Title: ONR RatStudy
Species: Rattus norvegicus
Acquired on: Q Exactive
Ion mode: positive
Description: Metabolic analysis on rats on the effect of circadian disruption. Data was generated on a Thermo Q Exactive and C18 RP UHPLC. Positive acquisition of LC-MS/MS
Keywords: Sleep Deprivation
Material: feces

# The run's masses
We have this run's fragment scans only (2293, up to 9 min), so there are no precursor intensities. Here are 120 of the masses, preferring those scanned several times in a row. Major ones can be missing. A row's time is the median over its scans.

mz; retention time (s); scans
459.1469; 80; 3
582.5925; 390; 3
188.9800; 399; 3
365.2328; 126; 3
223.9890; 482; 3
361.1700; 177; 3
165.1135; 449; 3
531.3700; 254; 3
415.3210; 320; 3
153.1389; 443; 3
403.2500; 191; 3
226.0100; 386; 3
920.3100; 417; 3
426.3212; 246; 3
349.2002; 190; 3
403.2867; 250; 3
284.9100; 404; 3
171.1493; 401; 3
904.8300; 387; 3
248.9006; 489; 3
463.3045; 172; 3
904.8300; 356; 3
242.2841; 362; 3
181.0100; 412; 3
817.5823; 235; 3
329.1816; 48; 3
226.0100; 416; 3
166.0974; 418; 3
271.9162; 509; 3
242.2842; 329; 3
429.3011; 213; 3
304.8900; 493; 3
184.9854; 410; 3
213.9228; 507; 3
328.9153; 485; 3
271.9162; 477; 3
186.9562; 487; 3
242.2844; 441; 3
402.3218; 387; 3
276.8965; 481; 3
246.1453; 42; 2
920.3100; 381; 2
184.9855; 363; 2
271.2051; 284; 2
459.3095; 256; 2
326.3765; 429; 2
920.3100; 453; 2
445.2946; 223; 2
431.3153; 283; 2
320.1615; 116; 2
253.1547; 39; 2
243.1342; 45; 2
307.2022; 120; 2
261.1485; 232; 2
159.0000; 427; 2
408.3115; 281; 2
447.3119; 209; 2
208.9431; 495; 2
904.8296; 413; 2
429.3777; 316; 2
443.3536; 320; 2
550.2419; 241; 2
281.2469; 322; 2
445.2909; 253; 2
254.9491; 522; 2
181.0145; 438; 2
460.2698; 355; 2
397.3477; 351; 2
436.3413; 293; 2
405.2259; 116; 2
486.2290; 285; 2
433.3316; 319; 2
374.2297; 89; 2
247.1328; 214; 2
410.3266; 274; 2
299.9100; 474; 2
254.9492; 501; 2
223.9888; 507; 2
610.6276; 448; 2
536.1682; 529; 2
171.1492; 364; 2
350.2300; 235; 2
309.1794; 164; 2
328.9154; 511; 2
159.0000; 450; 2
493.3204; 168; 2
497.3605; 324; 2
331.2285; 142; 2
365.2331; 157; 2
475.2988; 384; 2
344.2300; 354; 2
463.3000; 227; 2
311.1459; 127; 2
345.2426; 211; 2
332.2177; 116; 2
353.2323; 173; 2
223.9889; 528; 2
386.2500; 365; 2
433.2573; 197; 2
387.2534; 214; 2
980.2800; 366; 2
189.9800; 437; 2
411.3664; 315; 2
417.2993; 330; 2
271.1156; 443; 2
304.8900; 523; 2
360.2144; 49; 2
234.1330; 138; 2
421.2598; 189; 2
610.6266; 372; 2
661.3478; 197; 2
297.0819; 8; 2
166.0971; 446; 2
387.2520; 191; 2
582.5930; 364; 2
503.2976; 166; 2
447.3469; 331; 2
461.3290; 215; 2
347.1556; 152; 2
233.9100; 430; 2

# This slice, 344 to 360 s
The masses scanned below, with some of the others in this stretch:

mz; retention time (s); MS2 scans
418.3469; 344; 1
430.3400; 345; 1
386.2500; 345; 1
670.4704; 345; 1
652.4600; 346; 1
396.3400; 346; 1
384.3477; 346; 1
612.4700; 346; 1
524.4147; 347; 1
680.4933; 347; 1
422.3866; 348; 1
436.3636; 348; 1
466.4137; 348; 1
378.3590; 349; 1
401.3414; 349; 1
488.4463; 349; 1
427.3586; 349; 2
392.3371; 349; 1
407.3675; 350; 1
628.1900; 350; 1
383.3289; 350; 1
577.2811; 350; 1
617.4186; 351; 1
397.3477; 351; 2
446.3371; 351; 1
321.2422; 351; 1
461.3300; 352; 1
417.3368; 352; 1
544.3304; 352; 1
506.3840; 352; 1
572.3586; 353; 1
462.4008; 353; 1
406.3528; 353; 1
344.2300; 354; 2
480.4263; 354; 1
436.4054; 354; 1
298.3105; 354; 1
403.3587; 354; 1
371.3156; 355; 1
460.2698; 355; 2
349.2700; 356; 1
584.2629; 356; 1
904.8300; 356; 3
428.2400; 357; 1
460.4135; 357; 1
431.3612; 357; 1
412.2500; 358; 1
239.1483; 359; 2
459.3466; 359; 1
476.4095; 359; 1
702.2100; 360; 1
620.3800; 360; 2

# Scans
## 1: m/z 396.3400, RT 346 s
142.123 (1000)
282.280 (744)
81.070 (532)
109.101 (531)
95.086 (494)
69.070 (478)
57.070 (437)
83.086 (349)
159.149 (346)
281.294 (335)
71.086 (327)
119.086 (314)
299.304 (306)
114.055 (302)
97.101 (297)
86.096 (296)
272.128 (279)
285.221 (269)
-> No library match. No formula scored well. Low-mass fragments fit 119.086 C9H11+, 114.055 C5H8NO2+, 109.101 C8H13+, 97.101 C7H13+, 95.086 C7H11+, 86.096 C5H12N+, 83.086 C6H11+, 81.070 C6H9+, 71.086 C5H11+, 69.070 C5H9+, 57.070 C4H9+.

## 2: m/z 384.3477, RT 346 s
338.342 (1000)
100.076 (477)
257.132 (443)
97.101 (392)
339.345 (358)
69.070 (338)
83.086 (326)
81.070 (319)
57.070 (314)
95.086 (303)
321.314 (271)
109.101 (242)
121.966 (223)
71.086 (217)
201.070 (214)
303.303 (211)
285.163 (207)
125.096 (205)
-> Likely formula C23H45NO3 ([M+H]+, ion C23H46NO3+).
Peak assignments:
338.342 C22H44NO+ loss of CH2O2
321.314 C22H41O+ loss of CH5NO2
303.303 C22H39+
125.096 C8H13O+
109.101 C8H13+
100.076 C5H10NO+
97.101 C7H13+
95.086 C7H11+
83.086 C6H11+
81.070 C6H9+
71.086 C5H11+
69.070 C5H9+
57.070 C4H9+
Structure candidates for C23H45NO3 [M+H]+, most likely first:
23-amino-23-oxotricosanoic acid, NC(=O)CCCCCCCCCCCCCCCCCCCCCC(=O)O: 0.24
none of these: 0.76

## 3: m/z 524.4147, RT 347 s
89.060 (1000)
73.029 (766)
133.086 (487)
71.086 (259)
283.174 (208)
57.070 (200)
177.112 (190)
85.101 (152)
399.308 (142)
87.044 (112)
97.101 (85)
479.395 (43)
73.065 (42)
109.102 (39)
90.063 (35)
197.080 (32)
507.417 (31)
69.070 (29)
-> Likely formula C27H54O8 ([M+NH4]+, ion C27H58NO8+). Likely class: Carboxylic acids and derivatives.
Peak assignments:
479.395 C26H55O7+ loss of CH3NO
283.174 C12H27O7+
97.101 C7H13+
87.044 C4H7O2+
85.101 C6H13+
73.065 C4H9O+
73.029 C3H5O2+
71.086 C5H11+
57.070 C4H9+
Structure candidates for C27H54O8 [M+NH4]+, most likely first:
CCCCCCCCCCCCCCOCCOCCOCCOCCOCCOCCOC=O (in silico): 0.14
none of these: 0.86

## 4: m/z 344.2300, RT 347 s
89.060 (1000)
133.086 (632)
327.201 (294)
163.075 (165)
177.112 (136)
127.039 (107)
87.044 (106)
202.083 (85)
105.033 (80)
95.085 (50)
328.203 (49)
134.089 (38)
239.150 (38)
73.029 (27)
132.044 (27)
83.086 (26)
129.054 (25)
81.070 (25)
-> heptaethylene glycol, OCCOCCOCCOCCOCCOCCOCCO or a close isomer (C14H30O8, [M+NH4]+). Likely class: Organooxygen compounds.
Peak assignments:
327.201 C14H31O8+ loss of NH3
177.112 C8H17O4+
163.075 C10H11O2+
133.086 C6H13O3+
127.039 C6H7O3+
105.033 C7H5O+
95.085 C7H11+
89.060 C4H9O2+
87.044 C4H7O2+
Structure candidates for C14H30O8 [M+NH4]+, most likely first:
heptaethylene glycol, OCCOCCOCCOCCOCCOCCOCCO: 0.47
none of these: 0.53

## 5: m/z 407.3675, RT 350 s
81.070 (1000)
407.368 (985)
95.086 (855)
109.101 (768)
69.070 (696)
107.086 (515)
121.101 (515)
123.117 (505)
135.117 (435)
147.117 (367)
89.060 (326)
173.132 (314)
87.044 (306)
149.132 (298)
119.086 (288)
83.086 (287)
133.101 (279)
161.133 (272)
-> Ion formula C30H47+; adduct and structure open.
Peak assignments:
407.368 precursor
173.132 C13H17+
161.133 C12H17+
149.132 C11H17+
147.117 C11H15+
135.117 C10H15+
133.101 C10H13+
123.117 C9H15+
119.086 C9H11+
109.101 C8H13+
107.086 C8H11+
95.086 C7H11+
83.086 C6H11+
81.070 C6H9+
69.070 C5H9+

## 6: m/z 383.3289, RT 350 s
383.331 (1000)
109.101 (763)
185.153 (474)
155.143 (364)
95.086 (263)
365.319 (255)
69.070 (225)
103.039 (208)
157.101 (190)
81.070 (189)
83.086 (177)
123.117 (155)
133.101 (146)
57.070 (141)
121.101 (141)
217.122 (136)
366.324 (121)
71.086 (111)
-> Ion formula C27H43O+; adduct and structure open. Likely class: Steroids and steroid derivatives. This scan alone may not settle the call.
Peak assignments:
383.331 precursor
365.319 C27H41+ loss of H2O
157.101 C12H13+
155.143 C10H19O+
133.101 C10H13+
123.117 C9H15+
109.101 C8H13+
95.086 C7H11+
83.086 C6H11+
81.070 C6H9+
71.086 C5H11+
69.070 C5H9+
57.070 C4H9+
Structure candidates, most likely first:
alfacalcidol, C=C1C(=CC=C2CCCC3(C)C2CCC3C(C)CCCC(C)C)CC(O)CC1O as [M+H-H2O]+: 0.10
20,22-dihydroxycholesterol, CC(C)CCC(O)C(C)(O)C1CCC2C3CC=C4CC(O)CCC4(C)C3CCC21C as [M+H-2H2O]+: 0.07
cholestan-6-oxo-3,5-diol (LMST01010126), CC(C)CCCC(C)C1CCC2C3CC(=O)C4(O)CC(O)CCC4(C)C3CCC12C as [M+H-2H2O]+: 0.04
CC(C)CCCC(C)C1CCC2C3C(CCC12C)C1(C)CCC(O)CC1=CC3(O)O as [M+H-2H2O]+: 0.04
25-Dehydrovitamin D3, C=C(C)CCCC(C)C1CCC2C(=CC=C3CC(O)CCC3=C)CCCC21C as [M+H]+: 0.03
none of these: 0.72

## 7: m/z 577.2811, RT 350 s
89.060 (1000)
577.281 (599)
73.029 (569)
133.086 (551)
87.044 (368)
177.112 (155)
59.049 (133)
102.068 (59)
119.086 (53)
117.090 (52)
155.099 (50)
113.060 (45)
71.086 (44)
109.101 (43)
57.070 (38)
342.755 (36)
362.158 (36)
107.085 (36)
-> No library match. Formula candidates: C34H41O8+, score 0.27; C27H45O13+, score 0.17. Low-mass fragments fit 119.086 C9H11+, 89.060 C4H9O2+, 87.044 C4H7O2+, 73.029 C3H5O2+, 59.049 C3H7O+.

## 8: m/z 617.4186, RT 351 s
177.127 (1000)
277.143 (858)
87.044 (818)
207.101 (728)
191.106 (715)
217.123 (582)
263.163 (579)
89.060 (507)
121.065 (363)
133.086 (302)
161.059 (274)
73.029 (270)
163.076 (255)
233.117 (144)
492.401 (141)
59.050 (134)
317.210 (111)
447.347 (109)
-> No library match. No formula scored well. Low-mass fragments fit 89.060 C4H9O2+, 87.044 C4H7O2+, 73.029 C3H5O2+, 59.050 C3H7O+.

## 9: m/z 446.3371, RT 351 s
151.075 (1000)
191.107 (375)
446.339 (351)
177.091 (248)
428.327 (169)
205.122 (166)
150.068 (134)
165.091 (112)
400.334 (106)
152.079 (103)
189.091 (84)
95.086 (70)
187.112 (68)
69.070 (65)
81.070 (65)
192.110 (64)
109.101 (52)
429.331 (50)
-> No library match. Formula candidates: C26H44N3O3+, score 0.87; C24H49NO4P+, score 0.12. The first would be C26H43N3O3 as [M+H]+. Under C26H44N3O3+: fragment formulas: 428.327 C26H42N3O2+, 400.334 C25H42N3O+, 205.122 C13H17O2+, 191.107 C12H15O2+, 189.091 C12H13O2+, 187.112 C13H15O+, 177.091 C11H13O2+, 165.091 C10H13O2+, 151.075 C9H11O2+, 109.101 C8H13+, 95.086 C7H11+, 81.070 C6H9+, 69.070 C5H9+. Neutral losses: H2O to 428.327, CH2O2 to 400.334.

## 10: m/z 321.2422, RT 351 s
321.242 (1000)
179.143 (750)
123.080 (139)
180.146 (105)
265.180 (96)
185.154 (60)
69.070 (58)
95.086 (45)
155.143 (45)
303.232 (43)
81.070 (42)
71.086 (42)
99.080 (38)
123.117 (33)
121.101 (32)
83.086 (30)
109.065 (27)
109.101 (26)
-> A weak lead: FA 20:4;O, C20H32O3, [M+H]+.
Peak assignments:
321.242 precursor
303.232 C20H31O2+ loss of H2O
265.180 C16H25O3+ loss of C4H8
185.154 C11H21O2+
179.143 C12H19O+
155.143 C10H19O+
123.117 C9H15+
123.080 C8H11O+
99.080 C6H11O+
95.086 C7H11+
83.086 C6H11+
81.070 C6H9+
71.086 C5H11+
69.070 C5H9+

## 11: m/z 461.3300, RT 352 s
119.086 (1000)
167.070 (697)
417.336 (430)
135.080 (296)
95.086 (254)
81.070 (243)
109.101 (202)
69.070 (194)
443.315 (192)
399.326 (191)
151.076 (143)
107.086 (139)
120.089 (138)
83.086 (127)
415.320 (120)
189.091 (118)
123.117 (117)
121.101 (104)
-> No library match. No formula scored well. Low-mass fragments fit 123.117 C9H15+, 119.086 C9H11+, 109.101 C8H13+, 107.086 C8H11+, 95.086 C7H11+, 83.086 C6H11+, 81.070 C6H9+, 69.070 C5H9+.

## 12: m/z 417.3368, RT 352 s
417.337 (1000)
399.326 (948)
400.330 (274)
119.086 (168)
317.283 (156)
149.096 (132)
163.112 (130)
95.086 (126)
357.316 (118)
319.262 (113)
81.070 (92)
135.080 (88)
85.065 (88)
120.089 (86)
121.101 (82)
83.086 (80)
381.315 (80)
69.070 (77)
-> Ion formula C27H45O3+; adduct and structure open.
Peak assignments:
417.337 precursor
399.326 C27H43O2+ loss of H2O
381.315 C27H41O+ loss of 2 H2O
357.316 C25H41O+ loss of C2H4O2
319.262 C21H35O2+ loss of C6H10O
317.283 C22H37O+
163.112 C11H15O+
149.096 C10H13O+
135.080 C9H11O+
119.086 C9H11+
95.086 C7H11+
85.065 C5H9O+
83.086 C6H11+
81.070 C6H9+
69.070 C5H9+

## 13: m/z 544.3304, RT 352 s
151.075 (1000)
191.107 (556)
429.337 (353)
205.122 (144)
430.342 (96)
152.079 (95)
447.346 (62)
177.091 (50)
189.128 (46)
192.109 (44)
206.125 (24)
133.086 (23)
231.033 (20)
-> Likely formula C28H46O7S ([M+NH4]+, ion C28H50NO7S+).
Peak assignments:
447.346 C28H47O4+ loss of H3NO3S
205.122 C13H17O2+
191.107 C12H15O2+
189.128 C13H17O+
177.091 C11H13O2+
151.075 C9H11O2+
Structure candidates for C28H46O7S [M+NH4]+, most likely first:
Cc1c(OS(=O)(=O)O)cc2c(c1C)OC(C)(CCCC(C)CCCC(C)CCCC(C)C(=O)O)CC2 (in silico): 0.20
Cc1c(OS(=O)(=O)O)cc2c(c1C)OC(C)(CCCCC(C)CCC(C)CCCC(C)C(=O)O)CC2: 0.03
none of these: 0.77

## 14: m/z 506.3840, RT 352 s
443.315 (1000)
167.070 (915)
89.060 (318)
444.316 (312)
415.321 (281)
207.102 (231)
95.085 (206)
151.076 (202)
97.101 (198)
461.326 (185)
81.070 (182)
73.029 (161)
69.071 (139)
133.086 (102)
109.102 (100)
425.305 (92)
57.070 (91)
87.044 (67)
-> Best ion formula, uncertain: C30H52NO5+.
Peak assignments:
461.326 C28H45O5+ loss of C2H7N
443.315 C28H43O4+
425.305 C28H41O3+
415.321 C27H43O3+ loss of C3H9NO2
207.102 C12H15O3+
167.070 C9H11O3+
151.076 C9H11O2+
109.102 C8H13+
97.101 C7H13+
95.085 C7H11+
87.044 C4H7O2+
81.070 C6H9+
73.029 C3H5O2+
69.071 C5H9+
57.070 C4H9+

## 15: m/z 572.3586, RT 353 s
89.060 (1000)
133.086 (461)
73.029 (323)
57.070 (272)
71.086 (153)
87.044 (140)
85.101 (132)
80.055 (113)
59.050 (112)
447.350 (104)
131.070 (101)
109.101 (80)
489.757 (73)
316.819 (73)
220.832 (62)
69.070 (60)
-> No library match. Formula candidates: C33H50NO7+, score 0.39. Low-mass fragments fit 109.101 C8H13+, 89.060 C4H9O2+, 87.044 C4H7O2+, 85.101 C6H13+, 73.029 C3H5O2+, 71.086 C5H11+, 69.070 C5H9+, 59.050 C3H7O+, 57.070 C4H9+.

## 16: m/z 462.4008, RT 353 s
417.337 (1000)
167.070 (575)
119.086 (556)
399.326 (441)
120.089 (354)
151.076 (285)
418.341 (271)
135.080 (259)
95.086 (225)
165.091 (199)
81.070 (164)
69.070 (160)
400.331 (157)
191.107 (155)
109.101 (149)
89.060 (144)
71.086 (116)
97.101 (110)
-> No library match. No formula scored well. Low-mass fragments fit 119.086 C9H11+, 109.101 C8H13+, 97.101 C7H13+, 95.086 C7H11+, 89.060 C4H9O2+, 81.070 C6H9+, 71.086 C5H11+, 69.070 C5H9+.

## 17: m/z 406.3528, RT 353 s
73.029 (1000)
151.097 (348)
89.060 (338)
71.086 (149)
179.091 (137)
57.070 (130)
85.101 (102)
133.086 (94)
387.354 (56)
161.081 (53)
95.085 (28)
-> Likely formula C22H44O5 ([M+NH4]+, ion C22H48NO5+).
Peak assignments:
179.091 C7H15O5+
161.081 C7H13O4+
151.097 C6H15O4+
85.101 C6H13+
73.029 C3H5O2+
71.086 C5H11+
57.070 C4H9+
Structure candidates for C22H44O5 [M+NH4]+, most likely first:
CCCCCCCCCCCCCCCOCCOCCOCCOC=O (in silico): 0.16
none of these: 0.84

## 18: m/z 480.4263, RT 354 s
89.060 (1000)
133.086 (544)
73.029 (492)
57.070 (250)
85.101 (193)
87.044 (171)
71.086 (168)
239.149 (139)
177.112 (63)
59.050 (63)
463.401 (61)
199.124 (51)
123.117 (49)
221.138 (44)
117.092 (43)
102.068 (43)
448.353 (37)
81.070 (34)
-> Likely formula C26H54O6 ([M+NH4]+, ion C26H58NO6+).
Peak assignments:
463.401 C26H55O6+ loss of NH3
239.149 C10H23O6+
123.117 C9H15+
117.092 C6H13O2+
87.044 C4H7O2+
85.101 C6H13+
73.029 C3H5O2+
71.086 C5H11+
59.050 C3H7O+
57.070 C4H9+
Structure candidates for C26H54O6 [M+NH4]+, most likely first:
2-[2-[2-[2-(2-hexadecoxyethoxy)ethoxy]ethoxy]ethoxy]ethanol, CCCCCCCCCCCCCCCCOCCOCCOCCOCCOCCO: 0.48
none of these: 0.52

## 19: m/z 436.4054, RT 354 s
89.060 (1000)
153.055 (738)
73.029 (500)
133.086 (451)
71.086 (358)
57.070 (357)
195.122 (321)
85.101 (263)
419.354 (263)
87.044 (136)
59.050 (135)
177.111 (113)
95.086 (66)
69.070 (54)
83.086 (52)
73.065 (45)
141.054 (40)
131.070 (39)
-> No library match. No formula scored well. Low-mass fragments fit 95.086 C7H11+, 89.060 C4H9O2+, 87.044 C4H7O2+, 85.101 C6H13+, 83.086 C6H11+, 73.029 C3H5O2+, 71.086 C5H11+, 69.070 C5H9+, 59.050 C3H7O+, 57.070 C4H9+.

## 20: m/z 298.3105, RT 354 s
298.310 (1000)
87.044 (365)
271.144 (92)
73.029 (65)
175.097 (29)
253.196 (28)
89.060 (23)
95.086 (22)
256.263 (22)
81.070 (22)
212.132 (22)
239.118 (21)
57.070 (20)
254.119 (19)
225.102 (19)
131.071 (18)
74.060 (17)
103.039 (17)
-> Best ion formula, uncertain: C19H40NO+. This scan alone may not settle the call.

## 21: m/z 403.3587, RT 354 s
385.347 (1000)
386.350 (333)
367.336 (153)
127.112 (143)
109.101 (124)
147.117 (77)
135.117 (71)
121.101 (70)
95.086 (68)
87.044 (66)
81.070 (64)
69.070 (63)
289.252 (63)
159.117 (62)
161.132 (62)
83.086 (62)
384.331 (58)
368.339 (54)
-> Best ion formula, uncertain: C27H47O2+.
Peak assignments:
385.347 C27H45O+ loss of H2O
367.336 C27H43+ loss of 2 H2O
289.252 C20H33O+
161.132 C12H17+
159.117 C12H15+
147.117 C11H15+
135.117 C10H15+
127.112 C8H15O+
109.101 C8H13+
95.086 C7H11+
87.044 C4H7O2+
83.086 C6H11+
81.070 C6H9+
69.070 C5H9+
Structure candidates for C27H46O2 [M+H]+, most likely first:
7alpha-Hydroxycholesterol, CC(C)CCCC(C)C1CCC2C3C(O)C=C4CC(O)CCC4(C)C3CCC12C: 0.27
CC(C)CCCC(C)C1CCC2(O)C3CC=C4CC(O)CCC4(C)C3CCC12C: 0.13
5Alpha-Cholestan-3Beta-Ol-6-One, CC(C)CCCC(C)C1CCC2C3CC(=O)C4CC(O)CCC4(C)C3CCC12C: 0.08
CCCCCCCCC1CCC2C3CC(=O)C4CC(O)CCC4(C)C3CCC12C: 0.05
5a-hydroxy-6-ketocholestane, CC(C)CCCC(C)C1CCC2C3CC(=O)C4(O)CCCCC4(C)C3CCC12C: 0.03
none of these: 0.44

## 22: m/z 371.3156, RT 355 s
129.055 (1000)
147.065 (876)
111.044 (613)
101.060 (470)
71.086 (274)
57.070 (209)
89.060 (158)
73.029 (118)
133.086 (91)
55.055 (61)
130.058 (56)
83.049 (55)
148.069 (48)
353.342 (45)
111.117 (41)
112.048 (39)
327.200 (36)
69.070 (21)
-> [M+H]+ of C22H42O4. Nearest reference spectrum Di(2-ethylhexyl) adipate, CCCCC(CC)COC(=O)CCCCC(=O)OCC(CC)CCCC; the fit is partial, so an isomer is as likely. (Lipids and lipid-like molecules / Fatty Acyls).
Peak assignments:
147.065 C6H11O4+
129.055 C6H9O3+
111.044 C6H7O2+
101.060 C5H9O2+
83.049 C5H7O+
71.086 C5H11+
57.070 C4H9+
55.055 C4H7+

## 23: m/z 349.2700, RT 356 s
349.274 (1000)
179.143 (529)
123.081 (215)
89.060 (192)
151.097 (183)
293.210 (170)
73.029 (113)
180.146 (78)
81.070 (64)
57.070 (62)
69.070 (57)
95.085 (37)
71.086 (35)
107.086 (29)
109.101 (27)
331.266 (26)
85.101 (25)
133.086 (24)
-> Best ion formula, uncertain: C22H37O3+.
Peak assignments:
349.274 precursor
293.210 C18H29O3+ loss of C4H8
179.143 C12H19O+
123.081 C8H11O+
109.101 C8H13+
107.086 C8H11+
95.085 C7H11+
85.101 C6H13+
81.070 C6H9+
73.029 C3H5O2+
71.086 C5H11+
69.070 C5H9+
57.070 C4H9+

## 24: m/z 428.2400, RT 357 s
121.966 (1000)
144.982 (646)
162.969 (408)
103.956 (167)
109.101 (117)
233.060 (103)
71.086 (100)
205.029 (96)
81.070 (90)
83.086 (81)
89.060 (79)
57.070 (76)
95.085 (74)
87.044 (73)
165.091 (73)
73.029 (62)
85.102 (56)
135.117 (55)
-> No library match. No formula scored well. Low-mass fragments fit 135.117 C10H15+, 109.101 C8H13+, 95.085 C7H11+, 89.060 C4H9O2+, 87.044 C4H7O2+, 85.102 C6H13+, 83.086 C6H11+, 81.070 C6H9+, 73.029 C3H5O2+, 71.086 C5H11+, 57.070 C4H9+.

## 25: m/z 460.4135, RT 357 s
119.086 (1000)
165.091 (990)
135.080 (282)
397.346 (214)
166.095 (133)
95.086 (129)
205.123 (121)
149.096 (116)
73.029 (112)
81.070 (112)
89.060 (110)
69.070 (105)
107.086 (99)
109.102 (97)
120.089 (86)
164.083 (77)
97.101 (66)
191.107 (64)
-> Likely formula C30H50O2 ([M+NH4]+, ion C30H54NO2+). Likely class: Prenol lipids.
Peak assignments:
397.346 C28H45O+
205.123 C13H17O2+
191.107 C12H15O2+
165.091 C10H13O2+
149.096 C10H13O+
135.080 C9H11O+
119.086 C9H11+
109.102 C8H13+
107.086 C8H11+
97.101 C7H13+
95.086 C7H11+
81.070 C6H9+
73.029 C3H5O2+
69.070 C5H9+

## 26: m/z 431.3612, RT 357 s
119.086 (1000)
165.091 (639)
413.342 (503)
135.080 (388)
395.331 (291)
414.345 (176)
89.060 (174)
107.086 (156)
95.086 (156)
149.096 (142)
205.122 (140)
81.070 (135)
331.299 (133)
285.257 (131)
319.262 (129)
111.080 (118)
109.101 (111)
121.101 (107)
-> Likely formula C27H46N2O2 ([M+H]+, ion C27H47N2O2+). This scan alone may not settle the call.
Peak assignments:
331.299 C23H39O+
319.262 C21H35O2+
285.257 C21H33+
205.122 C13H17O2+
165.091 C10H13O2+
149.096 C10H13O+
135.080 C9H11O+
119.086 C9H11+
111.080 C7H11O+
109.101 C8H13+
107.086 C8H11+
95.086 C7H11+
81.070 C6H9+
Structure candidates for C27H46N2O2 [M+H]+, most likely first:
CCCCCCCCCCCCCCCCCC(=O)NCCNC(=O)c1ccccc1 (in silico): 0.16
none of these: 0.84

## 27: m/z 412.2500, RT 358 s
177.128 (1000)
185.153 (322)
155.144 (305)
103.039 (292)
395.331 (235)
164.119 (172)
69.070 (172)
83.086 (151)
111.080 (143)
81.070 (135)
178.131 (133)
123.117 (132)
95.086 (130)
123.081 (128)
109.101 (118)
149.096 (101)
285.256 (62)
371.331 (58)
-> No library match. Formula candidates: C22H38NO4S+, score 0.29; C25H34NO4+, score 0.17. Low-mass fragments fit 155.144 C10H19O+, 123.117 C9H15+, 109.101 C8H13+, 103.039 C4H7O3+, 95.086 C7H11+, 83.086 C6H11+, 81.070 C6H9+, 69.070 C5H9+.

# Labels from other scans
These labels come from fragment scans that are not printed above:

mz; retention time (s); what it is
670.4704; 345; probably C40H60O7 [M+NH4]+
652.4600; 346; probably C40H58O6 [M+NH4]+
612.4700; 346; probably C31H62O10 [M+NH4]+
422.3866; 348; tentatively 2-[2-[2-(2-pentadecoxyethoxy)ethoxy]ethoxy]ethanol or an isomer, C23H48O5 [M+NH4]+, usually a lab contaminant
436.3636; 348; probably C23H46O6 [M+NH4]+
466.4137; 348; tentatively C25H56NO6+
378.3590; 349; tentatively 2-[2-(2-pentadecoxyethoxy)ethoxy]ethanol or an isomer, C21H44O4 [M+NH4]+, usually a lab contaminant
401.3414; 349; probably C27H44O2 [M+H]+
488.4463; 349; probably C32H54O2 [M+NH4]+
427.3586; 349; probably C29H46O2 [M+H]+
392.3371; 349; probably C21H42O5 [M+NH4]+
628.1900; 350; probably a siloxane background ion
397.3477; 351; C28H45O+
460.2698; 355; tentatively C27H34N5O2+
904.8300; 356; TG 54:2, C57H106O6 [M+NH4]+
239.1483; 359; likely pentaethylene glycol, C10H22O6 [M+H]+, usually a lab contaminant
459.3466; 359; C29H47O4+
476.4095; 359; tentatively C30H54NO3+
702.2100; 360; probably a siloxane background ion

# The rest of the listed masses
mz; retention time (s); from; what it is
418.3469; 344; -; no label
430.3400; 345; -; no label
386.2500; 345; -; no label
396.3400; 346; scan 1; no label
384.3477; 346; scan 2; probably C23H45NO3 [M+H]+
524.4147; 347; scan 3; probably C27H54O8 [M+NH4]+
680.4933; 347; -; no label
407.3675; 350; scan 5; C30H47+
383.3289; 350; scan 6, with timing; probably [M+H-H2O]+ of the molecule that gives 401.3414 (C27H44O2)
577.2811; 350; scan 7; no label
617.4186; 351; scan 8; no label
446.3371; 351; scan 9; no label
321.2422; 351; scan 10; tentatively FA 20:4;O, C20H32O3 [M+H]+
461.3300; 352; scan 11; no label
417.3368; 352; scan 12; C27H45O3+
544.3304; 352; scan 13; probably C28H46O7S [M+NH4]+
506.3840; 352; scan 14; tentatively C30H52NO5+
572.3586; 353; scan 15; no label
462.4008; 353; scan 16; no label
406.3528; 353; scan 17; probably C22H44O5 [M+NH4]+
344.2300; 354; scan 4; heptaethylene glycol or an isomer, C14H30O8 [M+NH4]+, usually a lab contaminant
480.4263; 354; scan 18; probably C26H54O6 [M+NH4]+
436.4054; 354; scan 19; no label
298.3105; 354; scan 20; tentatively C19H40NO+
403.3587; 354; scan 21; tentatively C27H47O2+
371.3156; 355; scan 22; tentatively Di(2-ethylhexyl) adipate or an isomer, C22H42O4 [M+H]+, usually a lab contaminant
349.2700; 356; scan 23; tentatively C22H37O3+
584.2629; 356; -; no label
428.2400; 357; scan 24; no label
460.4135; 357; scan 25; probably C30H50O2 [M+NH4]+
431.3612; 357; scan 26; probably C27H46N2O2 [M+H]+
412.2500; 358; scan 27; no label
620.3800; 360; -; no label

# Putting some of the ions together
- At 349 s, 2 masses probably come from one molecule, C27H44O2: 401.3414 [M+H]+ and 383.3289 [M+H-H2O]+.